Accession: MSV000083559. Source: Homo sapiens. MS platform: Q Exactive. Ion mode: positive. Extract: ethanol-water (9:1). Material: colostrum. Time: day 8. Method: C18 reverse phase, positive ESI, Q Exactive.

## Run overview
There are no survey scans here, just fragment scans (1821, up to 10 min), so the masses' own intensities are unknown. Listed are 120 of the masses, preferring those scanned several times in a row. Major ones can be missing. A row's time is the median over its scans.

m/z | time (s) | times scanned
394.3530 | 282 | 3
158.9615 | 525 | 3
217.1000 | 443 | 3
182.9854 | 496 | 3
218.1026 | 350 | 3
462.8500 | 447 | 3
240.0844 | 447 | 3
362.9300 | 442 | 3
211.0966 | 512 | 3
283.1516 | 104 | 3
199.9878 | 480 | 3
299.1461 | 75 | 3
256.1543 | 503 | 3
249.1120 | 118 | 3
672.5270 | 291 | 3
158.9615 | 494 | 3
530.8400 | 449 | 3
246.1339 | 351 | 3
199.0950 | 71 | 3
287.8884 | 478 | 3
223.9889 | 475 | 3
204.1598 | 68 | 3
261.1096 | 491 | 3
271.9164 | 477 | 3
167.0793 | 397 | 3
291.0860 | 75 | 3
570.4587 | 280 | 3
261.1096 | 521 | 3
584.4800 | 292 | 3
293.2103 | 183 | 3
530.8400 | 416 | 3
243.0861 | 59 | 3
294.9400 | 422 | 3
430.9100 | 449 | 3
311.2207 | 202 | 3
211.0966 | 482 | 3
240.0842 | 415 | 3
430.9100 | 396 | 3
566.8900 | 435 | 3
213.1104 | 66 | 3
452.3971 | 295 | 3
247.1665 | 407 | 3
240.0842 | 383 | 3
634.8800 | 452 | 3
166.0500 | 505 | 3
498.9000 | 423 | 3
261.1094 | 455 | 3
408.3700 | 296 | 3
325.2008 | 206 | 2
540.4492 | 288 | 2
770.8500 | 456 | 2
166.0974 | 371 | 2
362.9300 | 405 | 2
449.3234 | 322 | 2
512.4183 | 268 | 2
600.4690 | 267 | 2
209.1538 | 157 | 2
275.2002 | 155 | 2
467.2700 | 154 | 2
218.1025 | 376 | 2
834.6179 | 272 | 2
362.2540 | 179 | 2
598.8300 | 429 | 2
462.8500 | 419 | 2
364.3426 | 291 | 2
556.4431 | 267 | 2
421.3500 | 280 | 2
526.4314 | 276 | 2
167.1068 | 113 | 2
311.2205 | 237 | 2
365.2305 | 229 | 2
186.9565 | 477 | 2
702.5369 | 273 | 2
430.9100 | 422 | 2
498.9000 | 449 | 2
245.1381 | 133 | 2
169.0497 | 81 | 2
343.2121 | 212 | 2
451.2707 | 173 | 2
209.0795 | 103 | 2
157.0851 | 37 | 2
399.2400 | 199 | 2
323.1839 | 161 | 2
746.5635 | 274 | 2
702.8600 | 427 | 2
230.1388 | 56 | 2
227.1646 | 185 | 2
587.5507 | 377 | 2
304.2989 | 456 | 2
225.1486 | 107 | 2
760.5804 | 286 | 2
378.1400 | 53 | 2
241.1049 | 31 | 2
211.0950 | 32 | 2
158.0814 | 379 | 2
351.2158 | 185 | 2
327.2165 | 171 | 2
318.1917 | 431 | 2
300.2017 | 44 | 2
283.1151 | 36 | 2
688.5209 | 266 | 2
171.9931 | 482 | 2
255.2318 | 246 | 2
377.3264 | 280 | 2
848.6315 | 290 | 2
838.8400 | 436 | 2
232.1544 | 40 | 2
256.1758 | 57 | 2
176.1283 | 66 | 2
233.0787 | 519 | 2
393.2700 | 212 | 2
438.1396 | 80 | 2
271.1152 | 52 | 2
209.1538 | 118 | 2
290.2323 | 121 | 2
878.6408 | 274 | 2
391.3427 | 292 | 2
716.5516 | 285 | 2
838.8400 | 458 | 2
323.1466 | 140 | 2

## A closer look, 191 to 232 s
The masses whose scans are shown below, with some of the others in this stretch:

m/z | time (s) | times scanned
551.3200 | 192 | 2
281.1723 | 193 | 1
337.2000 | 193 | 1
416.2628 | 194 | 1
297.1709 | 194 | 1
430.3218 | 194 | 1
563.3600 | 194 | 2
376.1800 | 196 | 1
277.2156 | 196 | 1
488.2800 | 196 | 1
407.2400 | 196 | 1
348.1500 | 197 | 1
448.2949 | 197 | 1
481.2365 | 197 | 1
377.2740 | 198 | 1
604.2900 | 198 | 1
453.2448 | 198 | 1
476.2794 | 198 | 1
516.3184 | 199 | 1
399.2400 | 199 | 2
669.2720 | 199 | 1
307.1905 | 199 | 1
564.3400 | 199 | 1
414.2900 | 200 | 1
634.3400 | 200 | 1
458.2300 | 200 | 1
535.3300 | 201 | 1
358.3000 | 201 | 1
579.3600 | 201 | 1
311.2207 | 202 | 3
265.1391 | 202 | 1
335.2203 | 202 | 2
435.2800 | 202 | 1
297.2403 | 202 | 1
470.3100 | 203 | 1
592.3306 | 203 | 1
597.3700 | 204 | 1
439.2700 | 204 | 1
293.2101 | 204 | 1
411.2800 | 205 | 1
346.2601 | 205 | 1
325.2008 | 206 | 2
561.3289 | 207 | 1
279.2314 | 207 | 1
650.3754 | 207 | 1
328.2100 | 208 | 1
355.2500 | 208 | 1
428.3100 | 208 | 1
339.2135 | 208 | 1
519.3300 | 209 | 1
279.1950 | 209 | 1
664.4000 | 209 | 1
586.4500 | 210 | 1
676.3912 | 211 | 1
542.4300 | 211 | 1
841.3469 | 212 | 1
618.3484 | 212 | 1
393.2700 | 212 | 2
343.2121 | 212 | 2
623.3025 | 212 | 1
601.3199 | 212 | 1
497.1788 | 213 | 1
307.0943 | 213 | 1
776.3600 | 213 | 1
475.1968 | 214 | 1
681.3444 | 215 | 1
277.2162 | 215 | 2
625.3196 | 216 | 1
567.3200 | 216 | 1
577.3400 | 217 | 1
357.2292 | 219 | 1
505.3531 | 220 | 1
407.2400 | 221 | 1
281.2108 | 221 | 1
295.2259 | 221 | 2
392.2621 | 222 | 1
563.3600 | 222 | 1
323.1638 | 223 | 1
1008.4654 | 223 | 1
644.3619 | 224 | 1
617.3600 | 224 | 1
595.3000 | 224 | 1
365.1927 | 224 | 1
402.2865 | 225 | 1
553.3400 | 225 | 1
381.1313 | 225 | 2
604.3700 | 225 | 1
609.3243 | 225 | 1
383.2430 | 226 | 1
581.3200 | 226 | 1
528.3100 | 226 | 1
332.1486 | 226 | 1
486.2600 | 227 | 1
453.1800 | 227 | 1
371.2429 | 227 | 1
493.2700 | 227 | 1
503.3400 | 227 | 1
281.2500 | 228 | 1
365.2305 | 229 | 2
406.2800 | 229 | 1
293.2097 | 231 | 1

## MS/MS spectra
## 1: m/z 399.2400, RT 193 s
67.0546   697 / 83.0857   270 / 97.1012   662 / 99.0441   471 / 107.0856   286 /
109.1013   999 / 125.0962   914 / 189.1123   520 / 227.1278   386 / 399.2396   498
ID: Likely formula C21H34O7 ([M+H]+, ion C21H35O7+).
Peak assignments:
  67.0546 = C5H7+
  83.0857 = C6H11+
  97.1012 = C7H13+
  99.0441 = C5H7O2+
  107.0856 = C8H11+
  109.1013 = C8H13+
  125.0962 = C8H13O+
  189.1123 = C9H17O4+
  227.1278 = C12H19O4+ (loss of C9H16O3)
  399.2396 = C21H35O7+ precursor

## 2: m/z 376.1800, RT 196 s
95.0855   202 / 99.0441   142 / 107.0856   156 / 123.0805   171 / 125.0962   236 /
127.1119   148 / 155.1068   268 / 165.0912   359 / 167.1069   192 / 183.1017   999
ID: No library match. Tentative formulas, best first: C17H30NO6S+, score 0.34. Small ions: 155.1068 C9H15O2+, 127.1119 C8H15O+, 125.0962 C8H13O+, 123.0805 C8H11O+, 107.0856 C8H11+, 99.0441 C5H7O2+, 95.0855 C7H11+.

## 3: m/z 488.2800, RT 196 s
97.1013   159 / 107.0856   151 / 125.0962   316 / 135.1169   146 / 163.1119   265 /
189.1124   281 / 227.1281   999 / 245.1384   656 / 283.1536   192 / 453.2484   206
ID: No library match. Formula: undetermined. Small ions: 163.1119 C11H15O+, 135.1169 C10H15+, 125.0962 C8H13O+, 107.0856 C8H11+, 97.1013 C7H13+.

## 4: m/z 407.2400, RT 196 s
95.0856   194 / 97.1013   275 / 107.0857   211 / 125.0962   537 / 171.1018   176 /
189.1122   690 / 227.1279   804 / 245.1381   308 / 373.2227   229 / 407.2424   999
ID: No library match. Tentative formulas, best first: C18H35N2O8+, score 0.11. Small ions: 171.1018 C9H15O3+, 125.0962 C8H13O+, 107.0857 C8H11+, 97.1013 C7H13+, 95.0856 C7H11+.

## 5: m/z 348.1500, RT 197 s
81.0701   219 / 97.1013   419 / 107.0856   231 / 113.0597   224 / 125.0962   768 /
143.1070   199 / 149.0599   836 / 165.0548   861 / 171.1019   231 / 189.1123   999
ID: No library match. Formula: undetermined. Small ions: 143.1070 C8H15O2+, 125.0962 C8H13O+, 113.0597 C6H9O2+, 107.0856 C8H11+, 97.1013 C7H13+, 81.0701 C6H9+.

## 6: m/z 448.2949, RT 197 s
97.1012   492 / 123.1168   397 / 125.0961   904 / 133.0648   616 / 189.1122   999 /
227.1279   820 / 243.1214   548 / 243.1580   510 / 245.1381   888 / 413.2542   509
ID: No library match. Formula: undetermined. Small ions: 125.0961 C8H13O+, 123.1168 C9H15+, 97.1012 C7H13+.

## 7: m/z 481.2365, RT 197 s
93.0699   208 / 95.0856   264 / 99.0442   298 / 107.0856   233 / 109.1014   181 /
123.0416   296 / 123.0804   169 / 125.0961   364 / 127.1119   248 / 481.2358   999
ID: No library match. Formula: undetermined. Small ions: 127.1119 C8H15O+, 125.0961 C8H13O+, 123.0804 C8H11O+, 109.1014 C8H13+, 107.0856 C8H11+, 99.0442 C5H7O2+, 95.0856 C7H11+, 93.0699 C7H9+.

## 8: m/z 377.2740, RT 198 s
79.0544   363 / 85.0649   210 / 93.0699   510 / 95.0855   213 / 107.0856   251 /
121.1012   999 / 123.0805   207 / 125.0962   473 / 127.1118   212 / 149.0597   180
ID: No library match. Formula: undetermined. Small ions: 127.1118 C8H15O+, 125.0962 C8H13O+, 123.0805 C8H11O+, 121.1012 C9H13+, 107.0856 C8H11+, 95.0855 C7H11+, 93.0699 C7H9+, 85.0649 C5H9O+, 79.0544 C6H7+.

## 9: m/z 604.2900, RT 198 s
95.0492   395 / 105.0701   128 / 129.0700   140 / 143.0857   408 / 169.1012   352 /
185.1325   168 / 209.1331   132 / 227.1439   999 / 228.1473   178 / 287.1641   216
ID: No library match. Tentative formulas, best first: C35H42NO8+, score 0.24. Small ions: 169.1012 C13H13+, 143.0857 C11H11+, 129.0700 C10H9+, 105.0701 C8H9+, 95.0492 C6H7O+.

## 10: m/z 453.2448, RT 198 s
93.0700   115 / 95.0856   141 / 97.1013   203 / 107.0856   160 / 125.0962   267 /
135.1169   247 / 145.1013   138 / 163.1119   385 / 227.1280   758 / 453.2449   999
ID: Tentative composition C22H38NaO8+. Another ion of the same compound would help confirm this.
Peak assignments:
  93.0700 = C7H9+
  95.0856 = C7H11+
  97.1013 = C7H13+
  107.0856 = C8H11+
  125.0962 = C8H13O+
  135.1169 = C10H15+
  145.1013 = C11H13+
  163.1119 = C11H15O+
  227.1280 = C12H19O4+
  453.2449 = C22H38NaO8+ precursor

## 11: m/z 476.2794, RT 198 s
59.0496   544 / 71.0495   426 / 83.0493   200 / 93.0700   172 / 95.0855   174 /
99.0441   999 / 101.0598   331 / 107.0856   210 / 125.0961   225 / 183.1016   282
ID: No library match. Tentative formulas, best first: C30H38NO4+, score 0.80. If right, neutral C30H37NO4, [M+H]+. Assuming C30H38NO4+: peaks explained: 183.1016 C10H15O3+, 125.0961 C8H13O+, 107.0856 C8H11+, 101.0598 C5H9O2+, 99.0441 C5H7O2+, 95.0855 C7H11+, 93.0700 C7H9+, 83.0493 C5H7O+, 71.0495 C4H7O+, 59.0496 C3H7O+.

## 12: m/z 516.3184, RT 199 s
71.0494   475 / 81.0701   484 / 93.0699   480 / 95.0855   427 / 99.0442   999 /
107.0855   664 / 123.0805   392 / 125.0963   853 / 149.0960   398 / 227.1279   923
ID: Tentative composition C26H46NO9+.
Peak assignments:
  71.0494 = C4H7O+
  81.0701 = C6H9+
  93.0699 = C7H9+
  95.0855 = C7H11+
  99.0442 = C5H7O2+
  107.0855 = C8H11+
  123.0805 = C8H11O+
  125.0963 = C8H13O+
  149.0960 = C10H13O+
  227.1279 = C12H19O4+
Candidates for C26H42O9 [M+NH4]+, with the chance of each:
  Pseudomonic acid D, CC(=CC(=O)OCCCCC=CCCC(=O)O)CC1OCC(CC2OC2C(C)C(C)O)C(O)C1O 43%
  not listed 57%

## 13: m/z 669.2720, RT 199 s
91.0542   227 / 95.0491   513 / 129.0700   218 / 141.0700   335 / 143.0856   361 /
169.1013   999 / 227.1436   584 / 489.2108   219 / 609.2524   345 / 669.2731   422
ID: Likely formula C30H46O15 ([M+Na]+, ion C30H46NaO15+). Another ion of the same compound would help confirm this.
Peak assignments:
  91.0542 = C7H7+
  95.0491 = C6H7O+
  129.0700 = C10H9+
  141.0700 = C11H9+
  143.0856 = C11H11+
  169.1013 = C13H13+
  227.1436 = C16H19O+
  489.2108 = C24H34NaO9+ (loss of C6H12O6)
  609.2524 = C28H42NaO13+ (loss of C2H4O2)
  669.2731 = C30H46NaO15+ precursor

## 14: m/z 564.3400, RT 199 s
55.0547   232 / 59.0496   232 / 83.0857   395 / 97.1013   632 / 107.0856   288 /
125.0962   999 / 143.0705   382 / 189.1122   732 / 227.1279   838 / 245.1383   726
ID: Tentative composition C27H50NO11+.
Peak assignments:
  55.0547 = C4H7+
  59.0496 = C3H7O+
  83.0857 = C6H11+
  97.1013 = C7H13+
  107.0856 = C8H11+
  125.0962 = C8H13O+
  143.0705 = C7H11O3+
  189.1122 = C9H17O4+
  227.1279 = C12H19O4+
  245.1383 = C12H21O5+

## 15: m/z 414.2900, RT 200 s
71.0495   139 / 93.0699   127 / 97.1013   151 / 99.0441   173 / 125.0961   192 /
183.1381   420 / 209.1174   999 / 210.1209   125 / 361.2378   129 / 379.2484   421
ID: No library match. Formula: undetermined. Small ions: 125.0961 C8H13O+, 99.0441 C5H7O2+, 97.1013 C7H13+, 93.0699 C7H9+, 71.0495 C4H7O+.

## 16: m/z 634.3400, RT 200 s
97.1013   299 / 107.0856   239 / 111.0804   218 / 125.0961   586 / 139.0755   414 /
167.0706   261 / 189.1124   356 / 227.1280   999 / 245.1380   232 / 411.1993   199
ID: Tentative composition C30H52NO13+.
Peak assignments:
  97.1013 = C7H13+
  107.0856 = C8H11+
  111.0804 = C7H11O+
  125.0961 = C8H13O+
  139.0755 = C8H11O2+
  167.0706 = C9H11O3+
  189.1124 = C9H17O4+
  227.1280 = C12H19O4+
  245.1380 = C12H21O5+

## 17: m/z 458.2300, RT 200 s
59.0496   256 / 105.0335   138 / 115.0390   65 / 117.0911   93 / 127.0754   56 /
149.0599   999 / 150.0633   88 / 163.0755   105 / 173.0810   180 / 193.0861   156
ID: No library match. Formula: undetermined. Small ions: 127.0754 C7H11O2+, 117.0911 C6H13O2+, 115.0390 C5H7O3+, 59.0496 C3H7O+.

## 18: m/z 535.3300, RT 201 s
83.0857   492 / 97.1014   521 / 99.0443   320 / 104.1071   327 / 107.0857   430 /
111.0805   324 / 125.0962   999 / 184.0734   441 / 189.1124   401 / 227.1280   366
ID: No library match. Formula: undetermined. Small ions: 125.0962 C8H13O+, 111.0805 C7H11O+, 107.0857 C8H11+, 104.1071 C5H14NO+, 99.0443 C5H7O2+, 97.1014 C7H13+, 83.0857 C6H11+.

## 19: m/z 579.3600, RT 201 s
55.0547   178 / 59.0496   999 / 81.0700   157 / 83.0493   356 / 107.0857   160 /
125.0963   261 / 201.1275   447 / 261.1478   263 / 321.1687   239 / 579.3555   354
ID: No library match. Formula: undetermined. Small ions: 125.0963 C8H13O+, 107.0857 C8H11+, 83.0493 C5H7O+, 81.0700 C6H9+, 59.0496 C3H7O+, 55.0547 C4H7+.

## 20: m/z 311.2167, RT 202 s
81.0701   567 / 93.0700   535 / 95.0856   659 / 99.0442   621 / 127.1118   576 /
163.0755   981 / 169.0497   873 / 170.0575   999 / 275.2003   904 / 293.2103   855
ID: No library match. Formula: undetermined. Small ions: 127.1118 C8H15O+, 99.0442 C5H7O2+, 95.0856 C7H11+, 93.0700 C7H9+, 81.0701 C6H9+.

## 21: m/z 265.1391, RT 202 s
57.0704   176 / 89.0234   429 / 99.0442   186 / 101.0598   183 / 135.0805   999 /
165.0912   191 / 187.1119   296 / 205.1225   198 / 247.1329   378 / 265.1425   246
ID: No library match. Formula: undetermined. Small ions: 101.0598 C5H9O2+, 99.0442 C5H7O2+, 89.0234 C3H5O3+, 57.0704 C4H9+.

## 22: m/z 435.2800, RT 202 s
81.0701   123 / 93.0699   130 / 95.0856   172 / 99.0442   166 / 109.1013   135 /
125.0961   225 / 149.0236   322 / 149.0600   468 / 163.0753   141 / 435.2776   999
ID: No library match. Formula: undetermined. Small ions: 125.0961 C8H13O+, 109.1013 C8H13+, 99.0442 C5H7O2+, 95.0856 C7H11+, 93.0699 C7H9+, 81.0701 C6H9+.

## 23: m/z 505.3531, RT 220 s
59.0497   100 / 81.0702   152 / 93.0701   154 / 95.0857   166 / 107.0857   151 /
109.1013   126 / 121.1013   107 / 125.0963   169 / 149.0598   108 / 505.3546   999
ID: Tentative composition C30H49O6+. Another ion of the same compound would help confirm this.
Peak assignments:
  59.0497 = C3H7O+
  81.0702 = C6H9+
  93.0701 = C7H9+
  95.0857 = C7H11+
  107.0857 = C8H11+
  109.1013 = C8H13+
  121.1013 = C9H13+
  125.0963 = C8H13O+
  149.0598 = C9H9O2+
  505.3546 = C30H49O6+ precursor

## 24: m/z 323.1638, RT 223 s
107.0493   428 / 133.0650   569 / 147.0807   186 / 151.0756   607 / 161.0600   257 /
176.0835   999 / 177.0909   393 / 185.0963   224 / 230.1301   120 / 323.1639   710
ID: Formula only (level 4): ion C21H23O3+; adduct uncertain.
Peak assignments:
  107.0493 = C7H7O+
  133.0650 = C9H9O+ (loss of C12H14O2)
  147.0807 = C10H11O+ (loss of C11H12O2)
  151.0756 = C9H11O2+ (loss of C12H12O)
  161.0600 = C10H9O2+ (loss of C11H14O)
  176.0835 = C11H12O2+•
  177.0909 = C11H13O2+ (loss of C10H10O)
  185.0963 = C13H13O+ (loss of C8H10O2)
  230.1301 = C15H18O2+•
  323.1639 = C21H23O3+ precursor

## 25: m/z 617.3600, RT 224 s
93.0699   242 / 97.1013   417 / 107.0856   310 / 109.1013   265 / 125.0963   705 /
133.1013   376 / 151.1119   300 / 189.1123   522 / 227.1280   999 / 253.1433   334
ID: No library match. Tentative formulas, best first: C35H54O7P+, score 0.32. Small ions: 151.1119 C10H15O+, 133.1013 C10H13+, 125.0963 C8H13O+, 109.1013 C8H13+, 107.0856 C8H11+, 97.1013 C7H13+, 93.0699 C7H9+.

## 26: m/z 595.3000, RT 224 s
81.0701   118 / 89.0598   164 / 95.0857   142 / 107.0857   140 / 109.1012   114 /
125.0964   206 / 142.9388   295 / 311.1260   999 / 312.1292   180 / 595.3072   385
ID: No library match. Formula: undetermined. Small ions: 125.0964 C8H13O+, 109.1012 C8H13+, 107.0857 C8H11+, 95.0857 C7H11+, 89.0598 C4H9O2+, 81.0701 C6H9+.

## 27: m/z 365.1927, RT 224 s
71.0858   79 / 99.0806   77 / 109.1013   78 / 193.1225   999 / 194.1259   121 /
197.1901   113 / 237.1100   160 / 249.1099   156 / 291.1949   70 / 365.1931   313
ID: Tentative composition C18H30NaO6+. Another ion of the same compound would help confirm this.
Peak assignments:
  71.0858 = C5H11+
  99.0806 = C6H11O+
  109.1013 = C8H13+
  193.1225 = C12H17O2+ (loss of C6H13NaO4)
  197.1901 = C13H25O+ (loss of C5H5NaO5)
  237.1100 = C11H18NaO4+ (loss of C7H12O2)
  249.1099 = C12H18NaO4+ (loss of C6H12O2)
  291.1949 = C18H27O3+
  365.1931 = C18H30NaO6+ precursor

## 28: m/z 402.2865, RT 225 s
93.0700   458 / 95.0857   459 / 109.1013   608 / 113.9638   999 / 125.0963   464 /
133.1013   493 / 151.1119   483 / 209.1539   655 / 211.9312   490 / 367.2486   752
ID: Likely formula C21H36O6 ([M+NH4]+, ion C21H40NO6+).
Peak assignments:
  93.0700 = C7H9+
  95.0857 = C7H11+
  109.1013 = C8H13+
  125.0963 = C8H13O+
  133.1013 = C10H13+
  151.1119 = C10H15O+
  209.1539 = C13H21O2+ (loss of C8H19NO4)
  367.2486 = C21H35O5+ (loss of H2O + NH3)
Candidates for C21H36O6 [M+NH4]+, with the chance of each:
  CCC1OC(=O)C(C)C(=O)C(C)C(O)C(C)CC(C)C(=O)C(C)C(O)C1C 14%
  CCCC1OC(=O)C(C)C(O)C(C)C(=O)C(C)CCC(=O)C(C)C(O)C1C 9%
  not listed 77%

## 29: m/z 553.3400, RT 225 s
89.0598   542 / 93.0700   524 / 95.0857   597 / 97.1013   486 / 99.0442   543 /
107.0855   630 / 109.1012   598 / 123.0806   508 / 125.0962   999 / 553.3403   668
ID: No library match. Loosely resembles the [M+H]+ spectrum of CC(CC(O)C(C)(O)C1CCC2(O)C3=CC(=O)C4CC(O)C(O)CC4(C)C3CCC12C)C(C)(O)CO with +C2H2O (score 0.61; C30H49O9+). Tentative formulas, best first: C29H50N2O6P+, score 0.12. Small ions: 125.0962 C8H13O+, 123.0806 C8H11O+, 109.1012 C8H13+, 107.0855 C8H11+, 99.0442 C5H7O2+, 97.1013 C7H13+, 95.0857 C7H11+, 93.0700 C7H9+, 89.0598 C4H9O2+.

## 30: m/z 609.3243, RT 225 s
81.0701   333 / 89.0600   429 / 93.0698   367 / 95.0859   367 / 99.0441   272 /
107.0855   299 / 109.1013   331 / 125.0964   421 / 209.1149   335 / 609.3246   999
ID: Likely formula C30H50O11 ([M+Na]+, ion C30H50NaO11+). Another ion of the same compound would help confirm this.
Peak assignments:
  81.0701 = C6H9+
  89.0600 = C4H9O2+
  93.0698 = C7H9+
  95.0859 = C7H11+
  99.0441 = C5H7O2+
  107.0855 = C8H11+
  109.1013 = C8H13+
  125.0964 = C8H13O+
  209.1149 = C10H18NaO3+
  609.3246 = C30H50NaO11+ precursor

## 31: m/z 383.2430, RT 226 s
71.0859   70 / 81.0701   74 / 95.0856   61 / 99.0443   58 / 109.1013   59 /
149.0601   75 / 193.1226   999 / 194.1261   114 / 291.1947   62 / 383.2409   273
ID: Tentative composition C21H35O6+.
Peak assignments:
  71.0859 = C5H11+
  81.0701 = C6H9+
  95.0856 = C7H11+
  99.0443 = C5H7O2+
  109.1013 = C8H13+
  149.0601 = C9H9O2+
  193.1226 = C12H17O2+ (loss of C9H18O4)
  291.1947 = C18H27O3+ (loss of C3H8O3)
  383.2409 = C21H35O6+ precursor

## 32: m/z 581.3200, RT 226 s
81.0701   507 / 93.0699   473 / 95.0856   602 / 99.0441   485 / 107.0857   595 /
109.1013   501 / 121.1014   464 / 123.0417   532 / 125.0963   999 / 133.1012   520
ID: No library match. Tentative formulas, best first: C31H46N2NaO7+, score 0.10. Small ions: 133.1012 C10H13+, 125.0963 C8H13O+, 121.1014 C9H13+, 109.1013 C8H13+, 107.0857 C8H11+, 99.0441 C5H7O2+, 95.0856 C7H11+, 93.0699 C7H9+, 81.0701 C6H9+.

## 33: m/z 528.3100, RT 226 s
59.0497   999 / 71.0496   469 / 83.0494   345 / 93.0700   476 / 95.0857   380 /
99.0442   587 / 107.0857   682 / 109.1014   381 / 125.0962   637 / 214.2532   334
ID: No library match. Tentative formulas, best first: C27H47NO7P+, score 0.24; C34H42NO4+, score 0.22. Small ions: 125.0962 C8H13O+, 109.1014 C8H13+, 107.0857 C8H11+, 99.0442 C5H7O2+, 95.0857 C7H11+, 93.0700 C7H9+, 83.0494 C5H7O+, 71.0496 C4H7O+, 59.0497 C3H7O+.

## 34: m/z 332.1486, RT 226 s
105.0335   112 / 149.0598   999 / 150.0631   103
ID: Tentatively Diethylene glycol dibenzoate, O=C(OCCOCCOC(=O)c1ccccc1)c1ccccc1 (C18H18O5, [M+NH4]+).
Peak assignments:
  105.0335 = C7H5O+
  149.0598 = C9H9O2+ (loss of C9H13NO3)
Candidates for C18H18O5 [M+NH4]+, with the chance of each:
  Diethylene glycol dibenzoate, O=C(OCCOCCOC(=O)c1ccccc1)c1ccccc1 70%
  not listed 30%

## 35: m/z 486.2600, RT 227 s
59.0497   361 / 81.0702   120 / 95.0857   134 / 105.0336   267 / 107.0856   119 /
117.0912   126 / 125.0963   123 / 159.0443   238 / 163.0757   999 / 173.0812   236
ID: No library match. Tentative formulas, best first: C26H36N3O6+, score 0.35. Small ions: 125.0963 C8H13O+, 117.0912 C6H13O2+, 107.0856 C8H11+, 95.0857 C7H11+, 81.0702 C6H9+, 59.0497 C3H7O+.

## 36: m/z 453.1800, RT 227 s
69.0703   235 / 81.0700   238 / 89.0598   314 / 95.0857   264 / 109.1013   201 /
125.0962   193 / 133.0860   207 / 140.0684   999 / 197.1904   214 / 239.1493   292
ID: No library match. Formula: undetermined. Small ions: 133.0860 C6H13O3+, 125.0962 C8H13O+, 109.1013 C8H13+, 95.0857 C7H11+, 89.0598 C4H9O2+, 81.0700 C6H9+, 69.0703 C5H9+.

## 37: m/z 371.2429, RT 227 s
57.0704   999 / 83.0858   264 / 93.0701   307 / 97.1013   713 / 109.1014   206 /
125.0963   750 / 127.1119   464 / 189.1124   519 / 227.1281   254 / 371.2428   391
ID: Tentative composition C20H35O6+.
Peak assignments:
  57.0704 = C4H9+
  83.0858 = C6H11+
  93.0701 = C7H9+
  97.1013 = C7H13+
  109.1014 = C8H13+
  125.0963 = C8H13O+
  127.1119 = C8H15O+
  189.1124 = C9H17O4+ (loss of C11H18O2)
  227.1281 = C12H19O4+ (loss of C8H16O2)
  371.2428 = C20H35O6+ precursor

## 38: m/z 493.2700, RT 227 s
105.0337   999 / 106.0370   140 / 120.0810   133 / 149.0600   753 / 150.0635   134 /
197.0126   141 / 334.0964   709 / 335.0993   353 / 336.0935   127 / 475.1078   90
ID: Tentative composition C29H37N2O5+. A better scan would help confirm this.
Peak assignments:
  105.0337 = C7H5O+
  120.0810 = C8H10N+
  149.0600 = C9H9O2+
  334.0964 = C19H14N2O4+•

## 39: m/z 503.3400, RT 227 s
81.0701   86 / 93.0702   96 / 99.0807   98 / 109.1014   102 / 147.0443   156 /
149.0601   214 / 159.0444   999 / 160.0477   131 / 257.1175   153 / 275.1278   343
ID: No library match. Formula: undetermined. Small ions: 109.1014 C8H13+, 99.0807 C6H11O+, 93.0702 C7H9+, 81.0701 C6H9+.

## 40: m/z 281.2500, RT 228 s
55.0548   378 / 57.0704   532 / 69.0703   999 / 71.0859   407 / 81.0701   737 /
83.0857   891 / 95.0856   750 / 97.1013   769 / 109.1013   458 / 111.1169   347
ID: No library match. Formula: undetermined. Small ions: 81.0701 C6H9+, 71.0859 C5H11+, 69.0703 C5H9+, 57.0704 C4H9+, 55.0548 C4H7+.

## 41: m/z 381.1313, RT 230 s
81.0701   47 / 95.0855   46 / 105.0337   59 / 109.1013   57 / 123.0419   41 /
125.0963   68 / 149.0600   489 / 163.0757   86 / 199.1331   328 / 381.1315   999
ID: Likely formula C20H22O6 ([M+Na]+, ion C20H22NaO6+).
Peak assignments:
  81.0701 = C6H9+
  95.0855 = C7H11+
  105.0337 = C7H5O+
  109.1013 = C8H13+
  123.0419 = C5H8NaO2+
  125.0963 = C8H13O+
  149.0600 = C9H9O2+
  163.0757 = C10H11O2+
  381.1315 = C20H22NaO6+ precursor

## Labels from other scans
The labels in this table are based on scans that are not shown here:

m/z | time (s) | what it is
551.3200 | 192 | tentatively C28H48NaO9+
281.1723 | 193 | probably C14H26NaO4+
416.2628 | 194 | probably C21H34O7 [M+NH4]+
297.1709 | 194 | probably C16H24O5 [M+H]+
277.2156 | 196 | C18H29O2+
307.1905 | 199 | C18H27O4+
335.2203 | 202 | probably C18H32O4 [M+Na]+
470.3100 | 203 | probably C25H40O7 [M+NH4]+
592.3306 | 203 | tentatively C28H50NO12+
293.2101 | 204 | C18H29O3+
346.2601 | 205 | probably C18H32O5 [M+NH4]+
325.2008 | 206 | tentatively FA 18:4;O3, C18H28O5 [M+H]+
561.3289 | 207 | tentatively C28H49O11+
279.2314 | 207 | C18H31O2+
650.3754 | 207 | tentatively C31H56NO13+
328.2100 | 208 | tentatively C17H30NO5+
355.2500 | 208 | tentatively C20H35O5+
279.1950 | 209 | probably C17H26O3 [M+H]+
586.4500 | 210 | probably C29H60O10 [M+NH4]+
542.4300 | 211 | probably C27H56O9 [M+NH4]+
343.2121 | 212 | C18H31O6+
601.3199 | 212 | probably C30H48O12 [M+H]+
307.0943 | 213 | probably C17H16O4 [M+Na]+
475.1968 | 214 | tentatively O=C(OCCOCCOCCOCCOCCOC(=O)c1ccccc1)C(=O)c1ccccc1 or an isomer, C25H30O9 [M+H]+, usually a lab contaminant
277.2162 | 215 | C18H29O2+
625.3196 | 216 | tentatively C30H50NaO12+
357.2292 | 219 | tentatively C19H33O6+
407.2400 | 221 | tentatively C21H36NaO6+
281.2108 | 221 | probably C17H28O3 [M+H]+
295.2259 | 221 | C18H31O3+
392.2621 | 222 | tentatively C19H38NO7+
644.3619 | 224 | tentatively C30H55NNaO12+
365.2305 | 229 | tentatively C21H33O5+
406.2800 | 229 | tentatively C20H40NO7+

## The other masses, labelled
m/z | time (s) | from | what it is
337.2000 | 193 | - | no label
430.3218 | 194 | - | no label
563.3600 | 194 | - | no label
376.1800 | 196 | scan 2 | no label
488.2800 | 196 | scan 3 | no label
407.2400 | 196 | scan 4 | no label
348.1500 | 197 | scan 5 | no label
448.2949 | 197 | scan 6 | no label
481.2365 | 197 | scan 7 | no label
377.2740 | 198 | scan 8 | no label
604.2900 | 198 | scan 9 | no label
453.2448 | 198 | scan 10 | tentatively C22H38NaO8+
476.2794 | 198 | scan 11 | no label
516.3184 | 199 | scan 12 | tentatively C26H46NO9+
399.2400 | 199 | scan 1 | probably C21H34O7 [M+H]+
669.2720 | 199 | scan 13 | probably C30H46O15 [M+Na]+
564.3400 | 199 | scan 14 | tentatively C27H50NO11+
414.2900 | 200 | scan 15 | no label
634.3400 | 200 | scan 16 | tentatively C30H52NO13+
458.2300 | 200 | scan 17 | no label
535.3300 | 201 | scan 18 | no label
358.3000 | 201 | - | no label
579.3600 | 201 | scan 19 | no label
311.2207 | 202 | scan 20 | no label
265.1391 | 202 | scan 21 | no label
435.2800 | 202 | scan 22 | no label
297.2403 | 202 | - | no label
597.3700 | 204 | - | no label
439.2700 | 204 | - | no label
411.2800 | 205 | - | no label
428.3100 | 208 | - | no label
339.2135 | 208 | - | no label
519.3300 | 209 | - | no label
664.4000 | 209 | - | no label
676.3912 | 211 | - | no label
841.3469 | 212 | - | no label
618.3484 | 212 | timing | probably [M+NH4]+ of the molecule that gives 601.3199 (C30H48O12)
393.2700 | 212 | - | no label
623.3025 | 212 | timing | probably [M+Na]+ of the molecule that gives 601.3199 (C30H48O12)
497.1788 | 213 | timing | probably [M+Na]+ of the molecule that gives 475.1968 (C25H30O9), usually a lab contaminant
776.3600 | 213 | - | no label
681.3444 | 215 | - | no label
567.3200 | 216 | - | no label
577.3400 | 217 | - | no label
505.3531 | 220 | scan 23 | tentatively C30H49O6+
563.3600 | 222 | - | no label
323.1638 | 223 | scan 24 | C21H23O3+
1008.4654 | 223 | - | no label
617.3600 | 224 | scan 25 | no label
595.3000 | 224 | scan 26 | no label
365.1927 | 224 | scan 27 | tentatively C18H30NaO6+
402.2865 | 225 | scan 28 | probably C21H36O6 [M+NH4]+
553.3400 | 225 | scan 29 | no label
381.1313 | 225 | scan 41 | probably C20H22O6 [M+Na]+
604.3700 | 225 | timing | probably [M+NH4]+ of the molecule that gives 609.3243 (C30H50O11)
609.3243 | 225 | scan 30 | probably C30H50O11 [M+Na]+
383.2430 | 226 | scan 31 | tentatively C21H35O6+
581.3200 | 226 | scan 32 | no label
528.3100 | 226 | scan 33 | no label
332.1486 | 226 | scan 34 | tentatively Diethylene glycol dibenzoate, C18H18O5 [M+NH4]+, usually a lab contaminant
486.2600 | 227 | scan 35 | no label
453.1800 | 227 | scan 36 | no label
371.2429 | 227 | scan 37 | tentatively C20H35O6+
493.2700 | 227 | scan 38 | tentatively C29H37N2O5+
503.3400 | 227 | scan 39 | no label
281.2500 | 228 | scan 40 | no label
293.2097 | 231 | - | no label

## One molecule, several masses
- At 212 s, 3 masses probably come from one molecule, C30H48O12: 601.3199 [M+H]+, 623.3025 [M+Na]+ and 618.3484 [M+NH4]+.
- At 214 s, 2 masses probably come from one molecule, tentatively O=C(OCCOCCOCCOCCOCCOC(=O)c1ccccc1)C(=O)c1ccccc1 or an isomer (C25H30O9), usually a lab contaminant: 475.1968 [M+H]+ and 497.1788 [M+Na]+.
- At 225 s, 2 masses probably come from one molecule, C30H50O11: 609.3243 [M+Na]+ and 604.3700 [M+NH4]+.